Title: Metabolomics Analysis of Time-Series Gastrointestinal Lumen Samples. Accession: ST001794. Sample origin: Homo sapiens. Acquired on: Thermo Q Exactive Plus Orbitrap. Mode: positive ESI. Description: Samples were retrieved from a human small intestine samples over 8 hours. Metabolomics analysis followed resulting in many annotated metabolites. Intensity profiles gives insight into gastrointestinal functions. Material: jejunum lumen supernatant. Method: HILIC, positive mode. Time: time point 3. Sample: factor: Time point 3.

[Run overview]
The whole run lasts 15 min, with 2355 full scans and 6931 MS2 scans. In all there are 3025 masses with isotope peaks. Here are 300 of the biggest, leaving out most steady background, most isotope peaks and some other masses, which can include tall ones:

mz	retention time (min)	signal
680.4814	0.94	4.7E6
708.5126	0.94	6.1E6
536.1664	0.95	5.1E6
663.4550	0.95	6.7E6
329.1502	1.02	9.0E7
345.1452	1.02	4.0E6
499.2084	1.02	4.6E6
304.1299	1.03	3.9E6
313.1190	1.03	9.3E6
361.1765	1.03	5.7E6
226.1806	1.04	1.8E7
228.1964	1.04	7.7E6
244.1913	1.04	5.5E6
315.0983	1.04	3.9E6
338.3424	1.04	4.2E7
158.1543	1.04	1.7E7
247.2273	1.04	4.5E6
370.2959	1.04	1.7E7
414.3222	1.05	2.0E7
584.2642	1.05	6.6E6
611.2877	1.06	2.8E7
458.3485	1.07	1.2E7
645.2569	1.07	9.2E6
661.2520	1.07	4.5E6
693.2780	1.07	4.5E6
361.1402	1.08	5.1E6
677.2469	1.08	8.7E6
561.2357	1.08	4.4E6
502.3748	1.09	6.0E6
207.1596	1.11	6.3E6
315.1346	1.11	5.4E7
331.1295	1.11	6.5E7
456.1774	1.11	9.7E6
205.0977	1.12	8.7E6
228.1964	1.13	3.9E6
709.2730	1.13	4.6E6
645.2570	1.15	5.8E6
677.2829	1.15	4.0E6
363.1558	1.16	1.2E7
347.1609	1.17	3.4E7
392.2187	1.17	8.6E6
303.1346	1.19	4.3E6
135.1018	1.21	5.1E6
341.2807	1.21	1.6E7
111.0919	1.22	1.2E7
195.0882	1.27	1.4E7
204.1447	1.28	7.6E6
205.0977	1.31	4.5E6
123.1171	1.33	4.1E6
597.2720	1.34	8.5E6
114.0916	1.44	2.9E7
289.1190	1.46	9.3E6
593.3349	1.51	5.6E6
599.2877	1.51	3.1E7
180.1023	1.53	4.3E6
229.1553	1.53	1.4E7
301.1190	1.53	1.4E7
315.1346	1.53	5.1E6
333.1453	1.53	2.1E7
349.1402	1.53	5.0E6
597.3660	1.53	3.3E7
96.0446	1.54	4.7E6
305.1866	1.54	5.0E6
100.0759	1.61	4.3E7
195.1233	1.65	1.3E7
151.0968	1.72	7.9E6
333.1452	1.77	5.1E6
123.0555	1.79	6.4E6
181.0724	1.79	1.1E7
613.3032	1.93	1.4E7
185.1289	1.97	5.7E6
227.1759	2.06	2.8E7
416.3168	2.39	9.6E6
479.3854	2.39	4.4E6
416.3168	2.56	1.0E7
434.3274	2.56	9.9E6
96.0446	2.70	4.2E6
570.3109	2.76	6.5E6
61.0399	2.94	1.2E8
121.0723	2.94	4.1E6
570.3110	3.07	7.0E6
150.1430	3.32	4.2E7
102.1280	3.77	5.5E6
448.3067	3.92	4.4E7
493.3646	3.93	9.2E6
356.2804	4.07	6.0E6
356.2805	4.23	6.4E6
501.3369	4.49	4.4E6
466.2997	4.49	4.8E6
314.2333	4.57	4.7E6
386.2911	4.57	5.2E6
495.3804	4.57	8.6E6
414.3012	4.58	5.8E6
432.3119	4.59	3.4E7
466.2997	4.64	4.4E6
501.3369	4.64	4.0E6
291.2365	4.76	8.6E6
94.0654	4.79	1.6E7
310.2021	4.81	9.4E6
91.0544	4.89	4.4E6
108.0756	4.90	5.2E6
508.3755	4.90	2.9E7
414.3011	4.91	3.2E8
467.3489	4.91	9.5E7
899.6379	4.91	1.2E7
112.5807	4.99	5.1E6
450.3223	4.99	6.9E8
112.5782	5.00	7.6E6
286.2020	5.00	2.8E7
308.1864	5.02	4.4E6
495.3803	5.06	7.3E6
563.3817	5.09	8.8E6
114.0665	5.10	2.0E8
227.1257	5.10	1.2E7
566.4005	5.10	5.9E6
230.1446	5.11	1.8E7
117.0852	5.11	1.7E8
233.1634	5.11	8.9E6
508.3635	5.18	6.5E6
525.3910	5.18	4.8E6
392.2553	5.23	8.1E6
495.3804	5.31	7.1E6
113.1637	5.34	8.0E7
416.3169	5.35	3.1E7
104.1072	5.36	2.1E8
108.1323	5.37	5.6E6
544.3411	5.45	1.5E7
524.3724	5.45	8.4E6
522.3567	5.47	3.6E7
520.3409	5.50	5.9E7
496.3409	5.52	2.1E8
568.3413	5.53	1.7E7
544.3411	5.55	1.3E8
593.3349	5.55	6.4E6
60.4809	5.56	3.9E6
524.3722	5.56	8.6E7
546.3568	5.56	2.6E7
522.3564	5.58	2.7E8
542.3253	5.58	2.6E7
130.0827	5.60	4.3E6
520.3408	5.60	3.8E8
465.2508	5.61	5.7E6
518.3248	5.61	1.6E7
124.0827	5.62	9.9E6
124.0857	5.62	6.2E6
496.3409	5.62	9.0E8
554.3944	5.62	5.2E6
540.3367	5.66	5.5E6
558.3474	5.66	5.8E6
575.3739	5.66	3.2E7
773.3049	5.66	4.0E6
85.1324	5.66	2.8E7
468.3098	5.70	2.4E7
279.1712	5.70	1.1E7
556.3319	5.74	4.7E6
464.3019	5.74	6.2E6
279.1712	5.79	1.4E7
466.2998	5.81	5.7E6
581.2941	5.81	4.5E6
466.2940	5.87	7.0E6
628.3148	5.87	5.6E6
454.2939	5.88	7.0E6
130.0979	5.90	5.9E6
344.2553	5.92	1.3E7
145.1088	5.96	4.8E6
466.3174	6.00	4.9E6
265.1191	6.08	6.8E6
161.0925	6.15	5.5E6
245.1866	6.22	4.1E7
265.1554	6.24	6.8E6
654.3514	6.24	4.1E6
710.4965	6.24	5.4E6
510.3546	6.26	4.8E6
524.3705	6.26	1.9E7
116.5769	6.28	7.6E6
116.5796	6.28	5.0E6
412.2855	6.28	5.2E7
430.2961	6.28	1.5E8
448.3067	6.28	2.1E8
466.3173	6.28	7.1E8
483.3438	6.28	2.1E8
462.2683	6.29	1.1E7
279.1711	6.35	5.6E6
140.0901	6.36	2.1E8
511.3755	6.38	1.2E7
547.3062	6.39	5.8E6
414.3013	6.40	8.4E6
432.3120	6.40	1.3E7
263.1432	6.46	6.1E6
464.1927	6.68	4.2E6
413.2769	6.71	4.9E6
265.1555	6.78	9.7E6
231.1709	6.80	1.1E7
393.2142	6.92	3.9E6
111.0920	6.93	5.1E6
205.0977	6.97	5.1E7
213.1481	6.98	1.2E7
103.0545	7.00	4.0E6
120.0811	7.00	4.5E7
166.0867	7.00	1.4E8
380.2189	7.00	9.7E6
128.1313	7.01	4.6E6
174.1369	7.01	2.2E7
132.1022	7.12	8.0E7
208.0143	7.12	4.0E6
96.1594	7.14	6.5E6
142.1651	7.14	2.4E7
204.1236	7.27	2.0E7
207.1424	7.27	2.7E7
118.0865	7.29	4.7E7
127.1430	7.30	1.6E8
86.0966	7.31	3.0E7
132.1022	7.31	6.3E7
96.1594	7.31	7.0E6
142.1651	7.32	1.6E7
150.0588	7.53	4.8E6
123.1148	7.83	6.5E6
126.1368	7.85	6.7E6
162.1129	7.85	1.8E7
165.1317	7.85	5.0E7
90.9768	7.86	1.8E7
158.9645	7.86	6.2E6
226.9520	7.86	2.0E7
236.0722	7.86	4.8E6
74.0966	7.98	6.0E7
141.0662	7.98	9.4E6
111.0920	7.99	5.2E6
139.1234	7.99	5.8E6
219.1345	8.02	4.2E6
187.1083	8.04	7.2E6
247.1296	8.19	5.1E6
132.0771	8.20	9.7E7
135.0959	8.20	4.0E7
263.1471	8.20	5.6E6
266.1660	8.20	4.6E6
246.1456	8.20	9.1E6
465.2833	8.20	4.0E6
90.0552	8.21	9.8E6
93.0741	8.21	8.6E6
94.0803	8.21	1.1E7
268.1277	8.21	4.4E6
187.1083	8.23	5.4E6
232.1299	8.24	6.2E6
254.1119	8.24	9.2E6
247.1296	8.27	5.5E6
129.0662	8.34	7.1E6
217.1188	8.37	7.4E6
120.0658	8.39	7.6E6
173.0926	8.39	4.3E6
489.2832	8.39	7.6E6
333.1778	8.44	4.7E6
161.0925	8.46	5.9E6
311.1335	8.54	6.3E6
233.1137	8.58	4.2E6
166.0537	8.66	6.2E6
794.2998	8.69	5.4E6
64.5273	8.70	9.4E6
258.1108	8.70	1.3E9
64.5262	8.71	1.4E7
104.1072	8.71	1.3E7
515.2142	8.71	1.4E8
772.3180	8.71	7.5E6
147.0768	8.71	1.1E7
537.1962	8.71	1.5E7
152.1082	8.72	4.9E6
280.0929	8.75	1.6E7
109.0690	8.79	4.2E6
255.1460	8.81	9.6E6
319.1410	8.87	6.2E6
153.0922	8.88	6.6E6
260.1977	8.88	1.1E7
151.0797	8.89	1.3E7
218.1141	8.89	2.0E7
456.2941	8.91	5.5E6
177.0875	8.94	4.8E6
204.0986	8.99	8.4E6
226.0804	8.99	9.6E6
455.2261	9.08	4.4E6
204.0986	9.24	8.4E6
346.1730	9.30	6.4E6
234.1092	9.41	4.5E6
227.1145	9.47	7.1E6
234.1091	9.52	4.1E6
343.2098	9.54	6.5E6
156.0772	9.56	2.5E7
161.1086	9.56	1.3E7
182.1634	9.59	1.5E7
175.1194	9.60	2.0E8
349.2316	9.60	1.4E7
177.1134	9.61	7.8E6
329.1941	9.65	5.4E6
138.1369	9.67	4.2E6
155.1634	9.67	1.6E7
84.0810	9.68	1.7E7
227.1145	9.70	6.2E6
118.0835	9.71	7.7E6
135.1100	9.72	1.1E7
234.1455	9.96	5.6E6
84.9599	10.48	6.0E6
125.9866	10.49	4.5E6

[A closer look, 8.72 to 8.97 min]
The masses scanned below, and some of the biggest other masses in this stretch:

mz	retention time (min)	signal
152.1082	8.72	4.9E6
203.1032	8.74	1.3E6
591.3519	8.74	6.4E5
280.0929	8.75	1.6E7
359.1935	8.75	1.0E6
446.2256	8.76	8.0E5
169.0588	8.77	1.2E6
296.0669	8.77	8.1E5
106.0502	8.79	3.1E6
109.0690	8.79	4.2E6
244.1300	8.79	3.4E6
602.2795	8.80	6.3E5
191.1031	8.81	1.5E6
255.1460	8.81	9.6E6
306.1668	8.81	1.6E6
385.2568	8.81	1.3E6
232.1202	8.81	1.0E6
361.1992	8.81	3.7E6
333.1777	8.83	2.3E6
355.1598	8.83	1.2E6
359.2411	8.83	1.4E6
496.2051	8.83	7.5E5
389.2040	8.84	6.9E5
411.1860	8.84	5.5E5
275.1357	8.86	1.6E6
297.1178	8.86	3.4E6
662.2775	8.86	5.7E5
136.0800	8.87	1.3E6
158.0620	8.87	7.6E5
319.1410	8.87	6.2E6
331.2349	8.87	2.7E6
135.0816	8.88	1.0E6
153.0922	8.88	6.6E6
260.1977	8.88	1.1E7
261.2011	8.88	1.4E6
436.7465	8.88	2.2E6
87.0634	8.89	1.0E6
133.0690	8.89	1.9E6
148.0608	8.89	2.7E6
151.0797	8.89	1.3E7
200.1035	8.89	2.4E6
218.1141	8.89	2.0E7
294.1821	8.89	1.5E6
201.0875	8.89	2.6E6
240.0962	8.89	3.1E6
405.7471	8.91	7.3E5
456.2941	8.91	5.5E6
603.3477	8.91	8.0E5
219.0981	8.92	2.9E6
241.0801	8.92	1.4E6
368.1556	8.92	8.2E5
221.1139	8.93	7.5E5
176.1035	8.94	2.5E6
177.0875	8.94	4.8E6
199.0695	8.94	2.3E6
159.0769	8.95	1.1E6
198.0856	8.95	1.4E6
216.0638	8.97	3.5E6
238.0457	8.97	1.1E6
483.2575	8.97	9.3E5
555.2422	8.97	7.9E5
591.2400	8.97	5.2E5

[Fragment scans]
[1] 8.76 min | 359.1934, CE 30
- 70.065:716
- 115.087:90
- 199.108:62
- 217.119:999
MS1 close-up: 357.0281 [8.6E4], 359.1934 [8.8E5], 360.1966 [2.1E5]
Ion C15H27N4O6+, likely [M+H]+ of C15H26N4O6; structure open.
Chance of each structure for C15H26N4O6 [M+H]+:
- CC(N)C(=O)NC(C)C(=O)N1CCCC1C(=O)NC(C(=O)O)C(C)O (in silico), p=20%
- other, p=80%
Peaks:
- m/z 70.065 C4H8N+
- m/z 115.087 C5H11N2O+
- m/z 199.108 C9H15N2O3+
- m/z 217.119 C9H17N2O4+

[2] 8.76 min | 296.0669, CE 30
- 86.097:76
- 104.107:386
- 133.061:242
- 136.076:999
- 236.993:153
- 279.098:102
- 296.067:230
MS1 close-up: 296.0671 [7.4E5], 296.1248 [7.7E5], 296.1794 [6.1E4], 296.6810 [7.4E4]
[M+K]+ of C8H20NO6P, probably Glycero-3-phosphocholine, C[N+](C)(C)CCOP(=O)([O-])OCC(O)CO. Likely class: Glycerophospholipids. This scan alone may not settle the call. The spectrum may be mixed.
Chance of each structure for C8H20NO6P [M+K]+:
- Glycero-3-phosphocholine, C[N+](C)(C)CCOP(=O)([O-])OCC(O)CO, p=89%
- other, p=11%
Peaks:
- m/z 86.097 C5H12N+
- m/z 104.107 C5H14NO+ choline
- m/z 136.076 C8H10NO+
- m/z 236.993 C5H11KO6P+ from *CCOP(=O)([O-])OCC(O)CO
- m/z 296.067 C8H20KNO6P+ precursor

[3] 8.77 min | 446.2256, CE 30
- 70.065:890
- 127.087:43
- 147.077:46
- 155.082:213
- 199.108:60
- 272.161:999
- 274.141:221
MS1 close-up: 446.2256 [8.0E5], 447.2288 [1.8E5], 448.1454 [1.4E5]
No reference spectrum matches. Ranked ion formulas (unconfirmed): C18H32N5O8+, score 0.69. If right, neutral C18H31N5O8, [M+H]+. Assuming C18H32N5O8+: fragment formulas: 274.141 C11H20N3O5+, 272.161 C12H22N3O4+, 199.108 C9H15N2O3+, 155.082 C7H11N2O2+, 147.077 C5H11N2O3+, 127.087 C6H11N2O+, 70.065 C4H8N+.

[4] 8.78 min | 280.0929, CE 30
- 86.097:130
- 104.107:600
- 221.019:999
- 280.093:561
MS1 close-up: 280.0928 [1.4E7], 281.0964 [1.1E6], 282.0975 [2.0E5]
Comes out with scan 2, and the two masses fit one molecule, C8H20NO6P, as [M+K]+ there and [M+Na]+ here. Glycero-3-phosphocholine, C[N+](C)(C)CCOP(=O)([O-])OCC(O)CO; C8H20NO6P, [M+Na]+. No standard was run.
Chance of each structure for C8H20NO6P [M+Na]+:
- Glycero-3-phosphocholine, C[N+](C)(C)CCOP(=O)([O-])OCC(O)CO, p=98%
- other, p=2%
Peaks:
- m/z 86.097 C5H12N+
- m/z 104.107 C5H14NO+ choline
- m/z 221.019 C5H11NaO6P+ from *CCOP(=O)([O-])OCC(O)CO
- m/z 280.093 C8H20NNaO6P+ precursor

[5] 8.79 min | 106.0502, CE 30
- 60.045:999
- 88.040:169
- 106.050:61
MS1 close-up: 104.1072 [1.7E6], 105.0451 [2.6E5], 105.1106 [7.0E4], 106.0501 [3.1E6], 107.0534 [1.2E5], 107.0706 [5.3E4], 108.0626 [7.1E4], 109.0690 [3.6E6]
SERINE, NC(CO)C(=O)O; C3H7NO3, [M+H]+. No standard was run.
Chance of each structure for C3H7NO3 [M+H]+:
- SERINE, NC(CO)C(=O)O, p=92%
- other, p=8%
Peaks:
- m/z 60.045 C2H6NO+
- m/z 88.040 C3H6NO2+
- m/z 106.050 C3H8NO3+ precursor

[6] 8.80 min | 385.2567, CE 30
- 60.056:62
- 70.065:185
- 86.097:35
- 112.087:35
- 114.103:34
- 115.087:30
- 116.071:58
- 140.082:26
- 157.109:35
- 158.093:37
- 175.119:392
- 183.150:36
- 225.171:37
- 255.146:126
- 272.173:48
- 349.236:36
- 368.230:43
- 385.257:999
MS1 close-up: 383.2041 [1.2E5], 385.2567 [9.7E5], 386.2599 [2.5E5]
C17H32N6O4, [M+H]+, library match (level 2). SMILES C(CCC(NC(=O)C1CCCN1C(=O)C(N)C(C)CC)C(=O)O)N=C(N)N Isomers are not excluded.
Peaks:
- m/z 70.065 C4H8N+
- m/z 86.097 C5H12N+
- m/z 112.087 C5H10N3+
- m/z 114.103 C5H12N3+
- m/z 115.087 C5H11N2O+
- m/z 116.071 C5H10NO2+
- m/z 140.082 C6H10N3O+
- m/z 157.109 C6H13N4O+
- m/z 158.093 C6H12N3O2+
- m/z 175.119 C6H15N4O2+
- m/z 183.150 C10H19N2O+
- m/z 255.146 C11H19N4O3+
- m/z 272.173 C11H22N5O3+
- m/z 349.236 C17H29N6O2+
- m/z 368.230 C17H30N5O4+
- m/z 385.257 C17H33N6O4+ precursor

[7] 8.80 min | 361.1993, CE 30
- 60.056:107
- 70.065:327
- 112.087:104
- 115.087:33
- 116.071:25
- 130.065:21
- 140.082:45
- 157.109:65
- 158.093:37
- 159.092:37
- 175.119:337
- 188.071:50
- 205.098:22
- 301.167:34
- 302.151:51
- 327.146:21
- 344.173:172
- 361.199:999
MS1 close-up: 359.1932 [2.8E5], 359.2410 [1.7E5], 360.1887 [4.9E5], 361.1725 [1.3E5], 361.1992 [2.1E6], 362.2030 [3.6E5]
[M+H]+ of C17H24N6O3; a weak lead is N=C(N)NCCCC(N)C(=O)NC(Cc1c[nH]c2ccccc12)C(=O)O or something close to it.
Peaks:
- m/z 70.065 C4H8N+
- m/z 112.087 C5H10N3+
- m/z 115.087 C5H11N2O+
- m/z 116.071 C5H10NO2+
- m/z 130.065 C9H8N+
- m/z 140.082 C6H10N3O+
- m/z 157.109 C6H13N4O+
- m/z 158.093 C6H12N3O2+
- m/z 159.092 C10H11N2+
- m/z 175.119 C6H15N4O2+
- m/z 188.071 C11H10NO2+
- m/z 205.098 C11H13N2O2+
- m/z 301.167 C16H21N4O2+
- m/z 302.151 C16H20N3O3+
- m/z 344.173 C17H22N5O3+
- m/z 361.199 C17H25N6O3+ precursor

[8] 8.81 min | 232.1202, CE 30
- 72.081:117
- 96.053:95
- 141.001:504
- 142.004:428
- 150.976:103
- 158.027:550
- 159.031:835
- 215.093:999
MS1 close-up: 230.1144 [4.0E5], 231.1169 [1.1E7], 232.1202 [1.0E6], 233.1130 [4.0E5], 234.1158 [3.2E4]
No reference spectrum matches. No confident formula. Losses from the precursor: NH3 to 215.093. Small ions: 72.081 C4H10N+.

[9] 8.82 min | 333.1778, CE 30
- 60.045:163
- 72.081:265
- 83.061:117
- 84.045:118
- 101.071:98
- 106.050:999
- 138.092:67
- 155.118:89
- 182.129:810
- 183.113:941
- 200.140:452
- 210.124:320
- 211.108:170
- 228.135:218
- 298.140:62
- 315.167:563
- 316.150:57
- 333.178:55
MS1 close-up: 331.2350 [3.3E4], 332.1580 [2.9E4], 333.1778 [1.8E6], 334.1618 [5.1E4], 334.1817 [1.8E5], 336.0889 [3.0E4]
[M+H]+ of C13H24N4O6; a weak lead is Gln-Val-Ser, CC(C)C(NC(=O)C(N)CCC(N)=O)C(=O)NC(CO)C(=O)O or something close to it. Likely class: Polypeptides.
Peaks:
- m/z 60.045 C2H6NO+
- m/z 72.081 C4H10N+
- m/z 83.061 C4H7N2+
- m/z 84.045 C4H6NO+
- m/z 101.071 C4H9N2O+
- m/z 106.050 C3H8NO3+
- m/z 138.092 C8H12NO+
- m/z 155.118 C8H15N2O+
- m/z 182.129 C9H16N3O+
- m/z 183.113 C9H15N2O2+
- m/z 200.140 C9H18N3O2+
- m/z 210.124 C10H16N3O2+
- m/z 211.108 C10H15N2O3+
- m/z 228.135 C10H18N3O3+
- m/z 298.140 C13H20N3O5+
- m/z 315.167 C13H23N4O5+
- m/z 316.150 C13H22N3O6+
- m/z 333.178 C13H25N4O6+ precursor

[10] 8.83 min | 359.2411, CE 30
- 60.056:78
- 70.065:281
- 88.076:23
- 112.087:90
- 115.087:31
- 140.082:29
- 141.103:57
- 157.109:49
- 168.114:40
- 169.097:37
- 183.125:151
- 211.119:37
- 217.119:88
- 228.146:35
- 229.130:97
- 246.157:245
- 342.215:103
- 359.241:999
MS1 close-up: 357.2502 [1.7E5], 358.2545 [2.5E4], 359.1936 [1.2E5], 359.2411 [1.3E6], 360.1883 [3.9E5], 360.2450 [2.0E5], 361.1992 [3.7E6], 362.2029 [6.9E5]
Ion C15H31N6O4+, likely [M+H]+ of C15H30N6O4; structure open.
Chance of each structure for C15H30N6O4 [M+H]+:
- Arg-Ala-Ile, CCC(C)C(NC(=O)C(C)NC(=O)C(N)CCCN=C(N)N)C(=O)O, p=6%
- Arg-Ala-Leu, CC(C)CC(NC(=O)C(C)NC(=O)C(N)CCCN=C(N)N)C(=O)O, p=4%
- other, p=90%
Peaks:
- m/z 70.065 C4H8N+
- m/z 88.076 C4H10NO+
- m/z 112.087 C5H10N3+
- m/z 115.087 C5H11N2O+
- m/z 140.082 C6H10N3O+
- m/z 141.103 C7H13N2O+
- m/z 157.109 C6H13N4O+
- m/z 168.114 C8H14N3O+
- m/z 169.097 C8H13N2O2+
- m/z 183.125 C8H15N4O+
- m/z 211.119 C9H15N4O2+
- m/z 217.119 C9H17N2O4+
- m/z 228.146 C9H18N5O2+
- m/z 229.130 C9H17N4O3+
- m/z 246.157 C9H20N5O3+
- m/z 342.215 C15H28N5O4+
- m/z 359.241 C15H31N6O4+ precursor

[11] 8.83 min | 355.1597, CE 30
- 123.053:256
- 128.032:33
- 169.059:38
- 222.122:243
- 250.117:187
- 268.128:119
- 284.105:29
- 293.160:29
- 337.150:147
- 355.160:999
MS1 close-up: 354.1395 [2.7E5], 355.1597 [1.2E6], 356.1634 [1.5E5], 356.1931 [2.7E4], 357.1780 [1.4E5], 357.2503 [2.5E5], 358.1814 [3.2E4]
Elutes with scan 9, and together they fit one molecule, C13H24N4O6, as [M+H]+ there and [M+Na]+ here. So this ion is probably C13H24N4NaO6+.
Chance of each structure for C13H24N4O6 [M+Na]+:
- CC(NC(=O)CNC(=O)C(N)C(C)C)C(=O)NC(CO)C(=O)O (in silico), p=13%
- other, p=87%
Peaks:
- m/z 123.053 C4H8N2NaO+
- m/z 128.032 C3H7NNaO3+
- m/z 169.059 C5H10N2NaO3+
- m/z 222.122 C9H17N3NaO2+
- m/z 250.117 C10H17N3NaO3+
- m/z 268.128 C10H19N3NaO4+
- m/z 293.160 C12H22N4NaO3+
- m/z 337.150 C13H22N4NaO5+
- m/z 355.160 C13H24N4NaO6+ precursor

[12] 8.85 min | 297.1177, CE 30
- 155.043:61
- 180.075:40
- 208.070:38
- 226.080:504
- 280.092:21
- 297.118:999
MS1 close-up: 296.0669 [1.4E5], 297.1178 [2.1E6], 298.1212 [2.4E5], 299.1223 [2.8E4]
Ion C10H18N4NaO5+, likely [M+Na]+ of C10H18N4O5; structure open.
Chance of each structure for C10H18N4O5 [M+Na]+:
- Ala-Asn-Ala, CC(N)C(=O)NC(CC(N)=O)C(=O)NC(C)C(=O)O, p=22%
- other, p=78%
Peaks:
- m/z 155.043 C4H8N2NaO3+
- m/z 180.075 C6H11N3NaO2+
- m/z 208.070 C7H11N3NaO3+
- m/z 226.080 C7H13N3NaO4+
- m/z 280.092 C10H15N3NaO5+
- m/z 297.118 C10H18N4NaO5+ precursor

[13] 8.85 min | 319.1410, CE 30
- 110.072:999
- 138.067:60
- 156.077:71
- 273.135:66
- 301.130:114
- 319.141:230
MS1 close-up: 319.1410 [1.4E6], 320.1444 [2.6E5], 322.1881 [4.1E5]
[M+H]+ of C15H18N4O4; a weak lead is histidyltyrosine, NC(Cc1cnc[nH]1)C(=O)NC(Cc1ccc(O)cc1)C(=O)O or something close to it.
Chance of each structure for C15H18N4O4 [M+H]+:
- histidyltyrosine, NC(Cc1cnc[nH]1)C(=O)NC(Cc1ccc(O)cc1)C(=O)O, p=35%
- other, p=65%
Peaks:
- m/z 110.072 C5H8N3+
- m/z 138.067 C6H8N3O+
- m/z 156.077 C6H10N3O2+
- m/z 273.135 C14H17N4O2+
- m/z 301.130 C15H17N4O3+
- m/z 319.141 C15H19N4O4+ precursor

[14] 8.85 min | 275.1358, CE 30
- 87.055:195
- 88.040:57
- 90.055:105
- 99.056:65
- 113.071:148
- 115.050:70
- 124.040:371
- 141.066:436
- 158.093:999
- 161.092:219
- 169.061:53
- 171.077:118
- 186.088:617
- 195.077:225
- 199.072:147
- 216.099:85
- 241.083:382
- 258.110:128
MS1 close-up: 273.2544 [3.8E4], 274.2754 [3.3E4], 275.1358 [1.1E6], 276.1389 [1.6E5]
Elutes with scan 12, and together they fit one molecule, C10H18N4O5, as [M+Na]+ there and [M+H]+ here. [M+H]+ of C10H18N4O5; a weak lead is Asn-Ala-Ala, CC(NC(=O)C(C)NC(=O)C(N)CC(N)=O)C(=O)O or something close to it.
Peaks:
- m/z 87.055 C3H7N2O+
- m/z 88.040 C3H6NO2+
- m/z 90.055 C3H8NO2+
- m/z 99.056 C4H7N2O+
- m/z 113.071 C5H9N2O+
- m/z 115.050 C4H7N2O2+
- m/z 124.040 C6H6NO2+
- m/z 141.066 C6H9N2O2+
- m/z 158.093 C6H12N3O2+
- m/z 161.092 C6H13N2O3+
- m/z 169.061 C7H9N2O3+
- m/z 171.077 C7H11N2O3+
- m/z 186.088 C7H12N3O3+
- m/z 195.077 C9H11N2O3+
- m/z 199.072 C8H11N2O4+
- m/z 216.099 C8H14N3O4+
- m/z 258.110 C10H16N3O5+

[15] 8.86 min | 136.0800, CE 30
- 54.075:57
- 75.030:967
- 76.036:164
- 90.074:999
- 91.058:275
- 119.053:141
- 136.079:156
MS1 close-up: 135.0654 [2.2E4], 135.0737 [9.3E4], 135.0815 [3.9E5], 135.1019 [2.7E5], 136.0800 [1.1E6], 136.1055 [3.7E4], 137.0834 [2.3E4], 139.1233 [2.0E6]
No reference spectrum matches. No confident formula. Losses from the precursor: NH3 to 119.053, CH3NO to 91.058, CH2O2 to 90.074.

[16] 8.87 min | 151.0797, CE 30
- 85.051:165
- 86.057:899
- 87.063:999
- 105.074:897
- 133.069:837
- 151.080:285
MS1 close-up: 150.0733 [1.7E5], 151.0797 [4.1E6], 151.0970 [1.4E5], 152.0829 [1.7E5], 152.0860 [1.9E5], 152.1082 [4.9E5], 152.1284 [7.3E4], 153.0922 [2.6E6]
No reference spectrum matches. No confident formula. Losses from the precursor: H2O to 133.069, CH2O2 to 105.074, CH2O2 + H2O to 87.063.

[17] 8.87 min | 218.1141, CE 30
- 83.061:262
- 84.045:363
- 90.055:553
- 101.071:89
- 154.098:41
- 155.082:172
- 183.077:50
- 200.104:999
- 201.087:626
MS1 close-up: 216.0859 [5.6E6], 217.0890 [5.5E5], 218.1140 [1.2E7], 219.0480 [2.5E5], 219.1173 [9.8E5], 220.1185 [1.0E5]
[M+H]+ of C8H15N3O4; a weak lead is H-Gln-Ala-OH, CC(NC(=O)C(N)CCC(N)=O)C(=O)O or something close to it.
Peaks:
- m/z 83.061 C4H7N2+
- m/z 84.045 C4H6NO+
- m/z 90.055 C3H8NO2+
- m/z 101.071 C4H9N2O+
- m/z 154.098 C7H12N3O+
- m/z 155.082 C7H11N2O2+
- m/z 183.077 C8H11N2O3+
- m/z 200.104 C8H14N3O3+
- m/z 201.087 C8H13N2O4+

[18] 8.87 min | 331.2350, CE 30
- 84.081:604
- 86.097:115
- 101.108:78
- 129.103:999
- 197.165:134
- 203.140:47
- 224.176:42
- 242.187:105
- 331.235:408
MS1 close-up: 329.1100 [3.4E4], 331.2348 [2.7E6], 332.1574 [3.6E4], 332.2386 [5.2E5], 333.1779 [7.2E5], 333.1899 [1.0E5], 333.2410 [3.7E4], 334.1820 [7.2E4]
[M+H]+ of C15H30N4O4; a weak lead is Lys-Ala-Leu, CC(C)CC(NC(=O)C(C)NC(=O)C(N)CCCCN)C(=O)O or something close to it.
Peaks:
- m/z 84.081 C5H10N+
- m/z 86.097 C5H12N+
- m/z 101.108 C5H13N2+
- m/z 129.103 C6H13N2O+
- m/z 197.165 C11H21N2O+
- m/z 203.140 C9H19N2O3+
- m/z 224.176 C12H22N3O+
- m/z 242.187 C12H24N3O2+
- m/z 331.235 C15H31N4O4+ precursor

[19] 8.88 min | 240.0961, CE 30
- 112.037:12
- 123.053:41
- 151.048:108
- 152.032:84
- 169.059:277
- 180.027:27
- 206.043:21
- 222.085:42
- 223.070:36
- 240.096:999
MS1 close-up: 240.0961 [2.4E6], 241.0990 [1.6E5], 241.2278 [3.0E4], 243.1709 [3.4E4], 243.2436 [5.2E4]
Appears at about the same time as scan 17, and the two masses fit one molecule, C8H15N3O4, as [M+H]+ there and [M+Na]+ here. Going by this scan only: Alanyl-l-glutamine, CC(N)C(=O)NC(CCC(N)=O)C(=O)O or a close isomer (C8H15N3O4, [M+Na]+).
Peaks:
- m/z 112.037 C3H7NNaO2+
- m/z 123.053 C4H8N2NaO+
- m/z 151.048 C5H8N2NaO2+
- m/z 152.032 C5H7NNaO3+
- m/z 169.059 C5H10N2NaO3+
- m/z 180.027 C6H7NNaO4+
- m/z 222.085 C8H13N3NaO3+
- m/z 223.070 C8H12N2NaO4+
- m/z 240.096 C8H15N3NaO4+ precursor

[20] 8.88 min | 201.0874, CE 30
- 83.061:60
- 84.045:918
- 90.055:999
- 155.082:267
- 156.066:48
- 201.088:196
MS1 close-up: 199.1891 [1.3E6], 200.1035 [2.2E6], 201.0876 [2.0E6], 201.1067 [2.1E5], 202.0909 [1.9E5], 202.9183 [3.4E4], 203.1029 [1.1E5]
Elutes with scan 17, and the two masses fit one molecule, C8H15N3O4, as [M+H]+ there and [M+H-NH3]+ here. That would make the ion C8H13N2O4+.
Peaks:
- m/z 84.045 C4H6NO+
- m/z 90.055 C3H8NO2+
- m/z 155.082 C7H11N2O2+
- m/z 156.066 C7H10NO3+
- m/z 201.088 C8H13N2O4+ precursor

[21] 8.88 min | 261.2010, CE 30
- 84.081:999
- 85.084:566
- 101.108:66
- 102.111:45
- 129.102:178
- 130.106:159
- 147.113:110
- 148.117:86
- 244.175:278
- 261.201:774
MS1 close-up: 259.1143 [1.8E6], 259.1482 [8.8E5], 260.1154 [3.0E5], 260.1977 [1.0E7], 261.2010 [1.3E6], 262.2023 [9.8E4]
[M+H]+ of C12H25N3O3; a weak lead is H-Lys-Leu-OH, CC(C)CC(NC(=O)C(N)CCCCN)C(=O)O or something close to it. Likely class: Carboxylic acids and derivatives. The selected precursor is its M+1 isotope peak.

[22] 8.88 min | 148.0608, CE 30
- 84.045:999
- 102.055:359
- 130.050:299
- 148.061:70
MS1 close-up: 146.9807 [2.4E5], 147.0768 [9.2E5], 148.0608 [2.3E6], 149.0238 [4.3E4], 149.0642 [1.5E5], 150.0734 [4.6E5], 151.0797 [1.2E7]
The ion is C5H10NO4+. Possibly formed in the source.
Peaks:
- m/z 84.045 C4H6NO+
- m/z 102.055 C4H8NO2+
- m/z 130.050 C5H8NO3+
- m/z 148.061 C5H10NO4+ precursor

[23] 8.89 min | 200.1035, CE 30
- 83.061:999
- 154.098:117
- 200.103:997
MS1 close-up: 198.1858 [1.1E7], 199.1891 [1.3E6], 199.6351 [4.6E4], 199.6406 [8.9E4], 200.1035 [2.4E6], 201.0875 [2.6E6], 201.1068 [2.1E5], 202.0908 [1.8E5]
Comes out with scan 17, and together they fit one molecule, C8H15N3O4, as [M+H]+ there and [M+H-H2O]+ here. That would make the ion C8H14N3O3+.
Peaks:
- m/z 83.061 C4H7N2+
- m/z 154.098 C7H12N3O+
- m/z 200.103 C8H14N3O3+ precursor

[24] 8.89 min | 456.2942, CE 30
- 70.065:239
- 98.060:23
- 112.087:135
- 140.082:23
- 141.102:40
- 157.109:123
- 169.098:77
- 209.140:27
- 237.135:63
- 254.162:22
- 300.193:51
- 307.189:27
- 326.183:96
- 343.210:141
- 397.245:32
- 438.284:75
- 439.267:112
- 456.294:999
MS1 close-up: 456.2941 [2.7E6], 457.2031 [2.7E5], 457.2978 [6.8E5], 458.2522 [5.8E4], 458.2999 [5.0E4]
Ion C20H38N7O5+, likely [M+H]+ of C20H37N7O5; structure open.
Peaks:
- m/z 70.065 C4H8N+
- m/z 98.060 C5H8NO+
- m/z 112.087 C5H10N3+
- m/z 140.082 C6H10N3O+
- m/z 141.102 C7H13N2O+
- m/z 157.109 C6H13N4O+
- m/z 169.098 C8H13N2O2+
- m/z 209.140 C10H17N4O+
- m/z 237.135 C11H17N4O2+
- m/z 254.162 C11H20N5O2+
- m/z 300.193 C14H26N3O4+
- m/z 307.189 C14H23N6O2+
- m/z 326.183 C14H24N5O4+
- m/z 343.210 C14H27N6O4+
- m/z 397.245 C19H33N4O5+
- m/z 438.284 C20H36N7O4+
- m/z 439.267 C20H35N6O5+
- m/z 456.294 C20H38N7O5+ precursor

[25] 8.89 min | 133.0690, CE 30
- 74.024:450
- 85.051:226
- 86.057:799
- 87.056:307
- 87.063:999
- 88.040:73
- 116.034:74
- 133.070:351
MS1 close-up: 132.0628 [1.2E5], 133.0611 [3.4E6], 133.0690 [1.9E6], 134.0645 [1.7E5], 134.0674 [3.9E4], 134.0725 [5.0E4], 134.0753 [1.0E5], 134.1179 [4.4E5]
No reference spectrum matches. No confident formula. Losses from the precursor: CH2O2 to 87.063. The spectrum may be mixed.

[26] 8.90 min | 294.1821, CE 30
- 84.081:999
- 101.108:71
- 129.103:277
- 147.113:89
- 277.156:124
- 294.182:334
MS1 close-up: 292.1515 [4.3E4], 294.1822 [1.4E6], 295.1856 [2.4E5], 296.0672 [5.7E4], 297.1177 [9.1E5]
[M+H]+ of C15H23N3O3; a weak lead is Lysylphenylalanine, NCCCCC(N)C(=O)NC(Cc1ccccc1)C(=O)O or something close to it.
Peaks:
- m/z 84.081 C5H10N+
- m/z 101.108 C5H13N2+
- m/z 129.103 C6H13N2O+
- m/z 147.113 C6H15N2O2+
- m/z 277.156 C15H21N2O3+
- m/z 294.182 C15H24N3O3+ precursor

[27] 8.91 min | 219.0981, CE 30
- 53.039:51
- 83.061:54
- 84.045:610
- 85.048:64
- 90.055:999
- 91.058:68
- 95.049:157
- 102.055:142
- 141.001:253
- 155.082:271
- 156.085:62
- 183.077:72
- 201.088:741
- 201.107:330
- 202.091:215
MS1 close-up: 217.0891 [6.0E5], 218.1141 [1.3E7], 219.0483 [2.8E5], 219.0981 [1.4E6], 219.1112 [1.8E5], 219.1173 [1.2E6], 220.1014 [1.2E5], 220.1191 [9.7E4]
[M+H]+ of C8H14N2O5; probably r-glutamyl alanine, CC(NC(=O)C(N)CCC(=O)O)C(=O)O or a near isomer. Likely class: Carboxylic acids and derivatives. The spectrum may be mixed.
Peaks:
- m/z 53.039 C4H5+
- m/z 83.061 C4H7N2+
- m/z 84.045 C4H6NO+
- m/z 90.055 C3H8NO2+
- m/z 95.049 C6H7O+
- m/z 102.055 C4H8NO2+
- m/z 155.082 C7H11N2O2+
- m/z 183.077 C8H11N2O3+
- m/z 201.088 C8H13N2O4+

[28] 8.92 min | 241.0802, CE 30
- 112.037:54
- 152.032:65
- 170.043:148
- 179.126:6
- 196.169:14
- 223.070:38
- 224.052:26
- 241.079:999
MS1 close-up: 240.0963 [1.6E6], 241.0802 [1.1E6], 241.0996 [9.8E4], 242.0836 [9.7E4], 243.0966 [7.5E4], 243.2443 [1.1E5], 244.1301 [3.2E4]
Appears at about the same time as scan 27, and together they fit one molecule, C8H14N2O5, as [M+H]+ there and [M+Na]+ here. That would make the ion C8H14N2NaO5+.
Chance of each structure for C8H14N2O5 [M+Na]+:
- Alanine glutamate, CC(N)C(=O)NC(CCC(=O)O)C(=O)O, p=25%
- r-glutamyl alanine, CC(NC(=O)C(N)CCC(=O)O)C(=O)O, p=24%
- CC(NC(=O)CCC(N)C(=O)O)C(=O)O, p=5%
- other, p=46%
Peaks:
- m/z 112.037 C3H7NNaO2+
- m/z 152.032 C5H7NNaO3+
- m/z 170.043 C5H9NNaO4+
- m/z 223.070 C8H12N2NaO4+
- m/z 241.079 C8H14N2NaO5+ precursor

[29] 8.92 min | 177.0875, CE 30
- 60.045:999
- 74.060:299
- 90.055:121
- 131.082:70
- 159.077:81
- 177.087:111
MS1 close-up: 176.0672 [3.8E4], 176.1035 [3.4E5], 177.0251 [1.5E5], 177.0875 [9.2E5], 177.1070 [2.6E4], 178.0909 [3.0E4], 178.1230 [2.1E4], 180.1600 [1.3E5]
[M+H]+ of C6H12N2O4; a weak lead is H-ser-ala-oh, CC(NC(=O)C(N)CO)C(=O)O or something close to it.
Peaks:
- m/z 60.045 C2H6NO+
- m/z 74.060 C3H8NO+
- m/z 90.055 C3H8NO2+
- m/z 131.082 C5H11N2O2+
- m/z 159.077 C6H11N2O3+
- m/z 177.087 C6H13N2O4+ precursor

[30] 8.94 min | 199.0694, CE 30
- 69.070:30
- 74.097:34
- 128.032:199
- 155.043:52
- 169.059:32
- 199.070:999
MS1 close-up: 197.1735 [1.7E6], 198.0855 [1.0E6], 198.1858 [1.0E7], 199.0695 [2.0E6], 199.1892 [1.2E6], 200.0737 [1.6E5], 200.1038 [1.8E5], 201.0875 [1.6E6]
Elutes with scan 29, and together they fit one molecule, C6H12N2O4, as [M+H]+ there and [M+Na]+ here. So this ion is probably C6H12N2NaO4+.
Peaks:
- m/z 69.070 C5H9+
- m/z 74.097 C4H12N+
- m/z 128.032 C3H7NNaO3+
- m/z 155.043 C4H8N2NaO3+
- m/z 169.059 C5H10N2NaO3+
- m/z 199.070 C6H12N2NaO4+ precursor

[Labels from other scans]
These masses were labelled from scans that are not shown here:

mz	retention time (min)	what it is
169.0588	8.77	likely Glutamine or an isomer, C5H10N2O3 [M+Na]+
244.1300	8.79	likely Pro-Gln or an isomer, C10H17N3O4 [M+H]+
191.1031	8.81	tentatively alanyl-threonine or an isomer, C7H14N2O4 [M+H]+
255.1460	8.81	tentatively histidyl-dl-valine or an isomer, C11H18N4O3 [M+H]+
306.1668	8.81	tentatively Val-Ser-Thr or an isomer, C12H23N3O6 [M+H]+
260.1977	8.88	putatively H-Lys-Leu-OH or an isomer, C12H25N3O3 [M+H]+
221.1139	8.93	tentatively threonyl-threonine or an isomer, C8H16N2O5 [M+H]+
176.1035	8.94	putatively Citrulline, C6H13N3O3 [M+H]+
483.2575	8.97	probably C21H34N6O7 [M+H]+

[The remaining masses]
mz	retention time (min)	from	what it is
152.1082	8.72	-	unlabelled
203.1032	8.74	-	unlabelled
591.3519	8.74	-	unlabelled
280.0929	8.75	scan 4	Glycero-3-phosphocholine, C8H20NO6P [M+Na]+
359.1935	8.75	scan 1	probably C15H26N4O6 [M+H]+
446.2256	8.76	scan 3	unlabelled
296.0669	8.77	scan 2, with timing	probably [M+K]+ of the molecule that gives 280.0929 (Glycero-3-phosphocholine)
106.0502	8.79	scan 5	SERINE, C3H7NO3 [M+H]+
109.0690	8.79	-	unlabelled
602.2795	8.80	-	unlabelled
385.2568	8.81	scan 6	putatively CCC(C)C(N)C(=O)N1CCCC1C(=O)NC(CCCN=C(N)N)C(=O)O or an isomer, C17H32N6O4 [M+H]+
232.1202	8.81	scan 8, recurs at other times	unlabelled (perhaps background, or a peak's tail)
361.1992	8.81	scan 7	tentatively N=C(N)NCCCC(N)C(=O)NC(Cc1c[nH]c2ccccc12)C(=O)O or an isomer, C17H24N6O3 [M+H]+
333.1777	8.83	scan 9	tentatively Gln-Val-Ser or an isomer, C13H24N4O6 [M+H]+
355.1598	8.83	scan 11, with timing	probably [M+Na]+ of the molecule that gives 333.1777 (tentatively Gln-Val-Ser or an isomer)
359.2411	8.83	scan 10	probably C15H30N6O4 [M+H]+
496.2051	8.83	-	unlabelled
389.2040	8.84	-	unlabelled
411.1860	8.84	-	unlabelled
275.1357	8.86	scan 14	tentatively Asn-Ala-Ala or an isomer, C10H18N4O5 [M+H]+
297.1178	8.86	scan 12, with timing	probably [M+Na]+ of the molecule that gives 275.1357 (tentatively Asn-Ala-Ala or an isomer)
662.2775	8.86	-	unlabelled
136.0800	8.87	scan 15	unlabelled
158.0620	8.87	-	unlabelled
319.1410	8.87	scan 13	tentatively histidyltyrosine or an isomer, C15H18N4O4 [M+H]+
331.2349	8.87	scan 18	tentatively Lys-Ala-Leu or an isomer, C15H30N4O4 [M+H]+
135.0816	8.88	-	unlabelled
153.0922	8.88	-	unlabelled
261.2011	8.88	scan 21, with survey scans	probably an isotope peak of 260.1977
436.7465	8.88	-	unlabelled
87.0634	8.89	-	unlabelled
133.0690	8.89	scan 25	unlabelled
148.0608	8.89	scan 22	C5H10NO4+
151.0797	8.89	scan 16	unlabelled
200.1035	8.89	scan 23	C8H14N3O3+
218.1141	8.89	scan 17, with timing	tentatively H-Gln-Ala-OH or an isomer, C8H15N3O4 [M+H]+, though it may just be [M+H]+ of the molecule that gives 240.0962 (Alanyl-l-glutamine or an isomer)
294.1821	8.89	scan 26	tentatively Lysylphenylalanine or an isomer, C15H23N3O3 [M+H]+
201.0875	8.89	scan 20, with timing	probably [M+H-H2O]+ of the molecule that gives 219.0981 (likely r-glutamyl alanine or an isomer)
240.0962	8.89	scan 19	Alanyl-l-glutamine or an isomer, C8H15N3O4 [M+Na]+
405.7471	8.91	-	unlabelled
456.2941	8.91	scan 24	probably C20H37N7O5 [M+H]+
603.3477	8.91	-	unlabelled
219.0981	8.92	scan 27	likely r-glutamyl alanine or an isomer, C8H14N2O5 [M+H]+ (the spectrum may be mixed)
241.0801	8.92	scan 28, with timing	probably [M+Na]+ of the molecule that gives 219.0981 (likely r-glutamyl alanine or an isomer)
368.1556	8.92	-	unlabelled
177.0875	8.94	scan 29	tentatively H-ser-ala-oh or an isomer, C6H12N2O4 [M+H]+
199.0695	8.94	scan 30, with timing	probably [M+Na]+ of the molecule that gives 177.0875 (tentatively H-ser-ala-oh or an isomer)
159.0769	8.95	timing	probably [M+H-NH3]+ of the molecule that gives 176.1035 (putatively Citrulline)
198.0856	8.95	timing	probably [M+Na]+ of the molecule that gives 176.1035 (putatively Citrulline)
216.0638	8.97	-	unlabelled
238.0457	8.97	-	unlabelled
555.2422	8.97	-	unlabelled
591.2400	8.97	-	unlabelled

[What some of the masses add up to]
- At 8.75 min, 2 masses probably come from one molecule, Glycero-3-phosphocholine (C8H20NO6P): 280.0929 [M+Na]+ and 296.0669 [M+K]+.
- At 8.83 min, 2 masses probably come from one molecule, tentatively Gln-Val-Ser or an isomer (C13H24N4O6): 333.1777 [M+H]+ and 355.1598 [M+Na]+.
- At 8.86 min, 2 masses probably come from one molecule, tentatively Asn-Ala-Ala or an isomer (C10H18N4O5): 275.1357 [M+H]+ and 297.1178 [M+Na]+.
- At 8.92 min, 3 masses probably come from one molecule, likely r-glutamyl alanine or an isomer (C8H14N2O5): 219.0981 [M+H]+, 241.0801 [M+Na]+ and 201.0875 [M+H-H2O]+.
- At 8.94 min, 3 masses probably come from one molecule, putatively Citrulline (C6H13N3O3): 176.1035 [M+H]+, 198.0856 [M+Na]+ and 159.0769 [M+H-NH3]+.
- At 8.94 min, 2 masses probably come from one molecule, tentatively H-ser-ala-oh or an isomer (C6H12N2O4): 177.0875 [M+H]+ and 199.0695 [M+Na]+.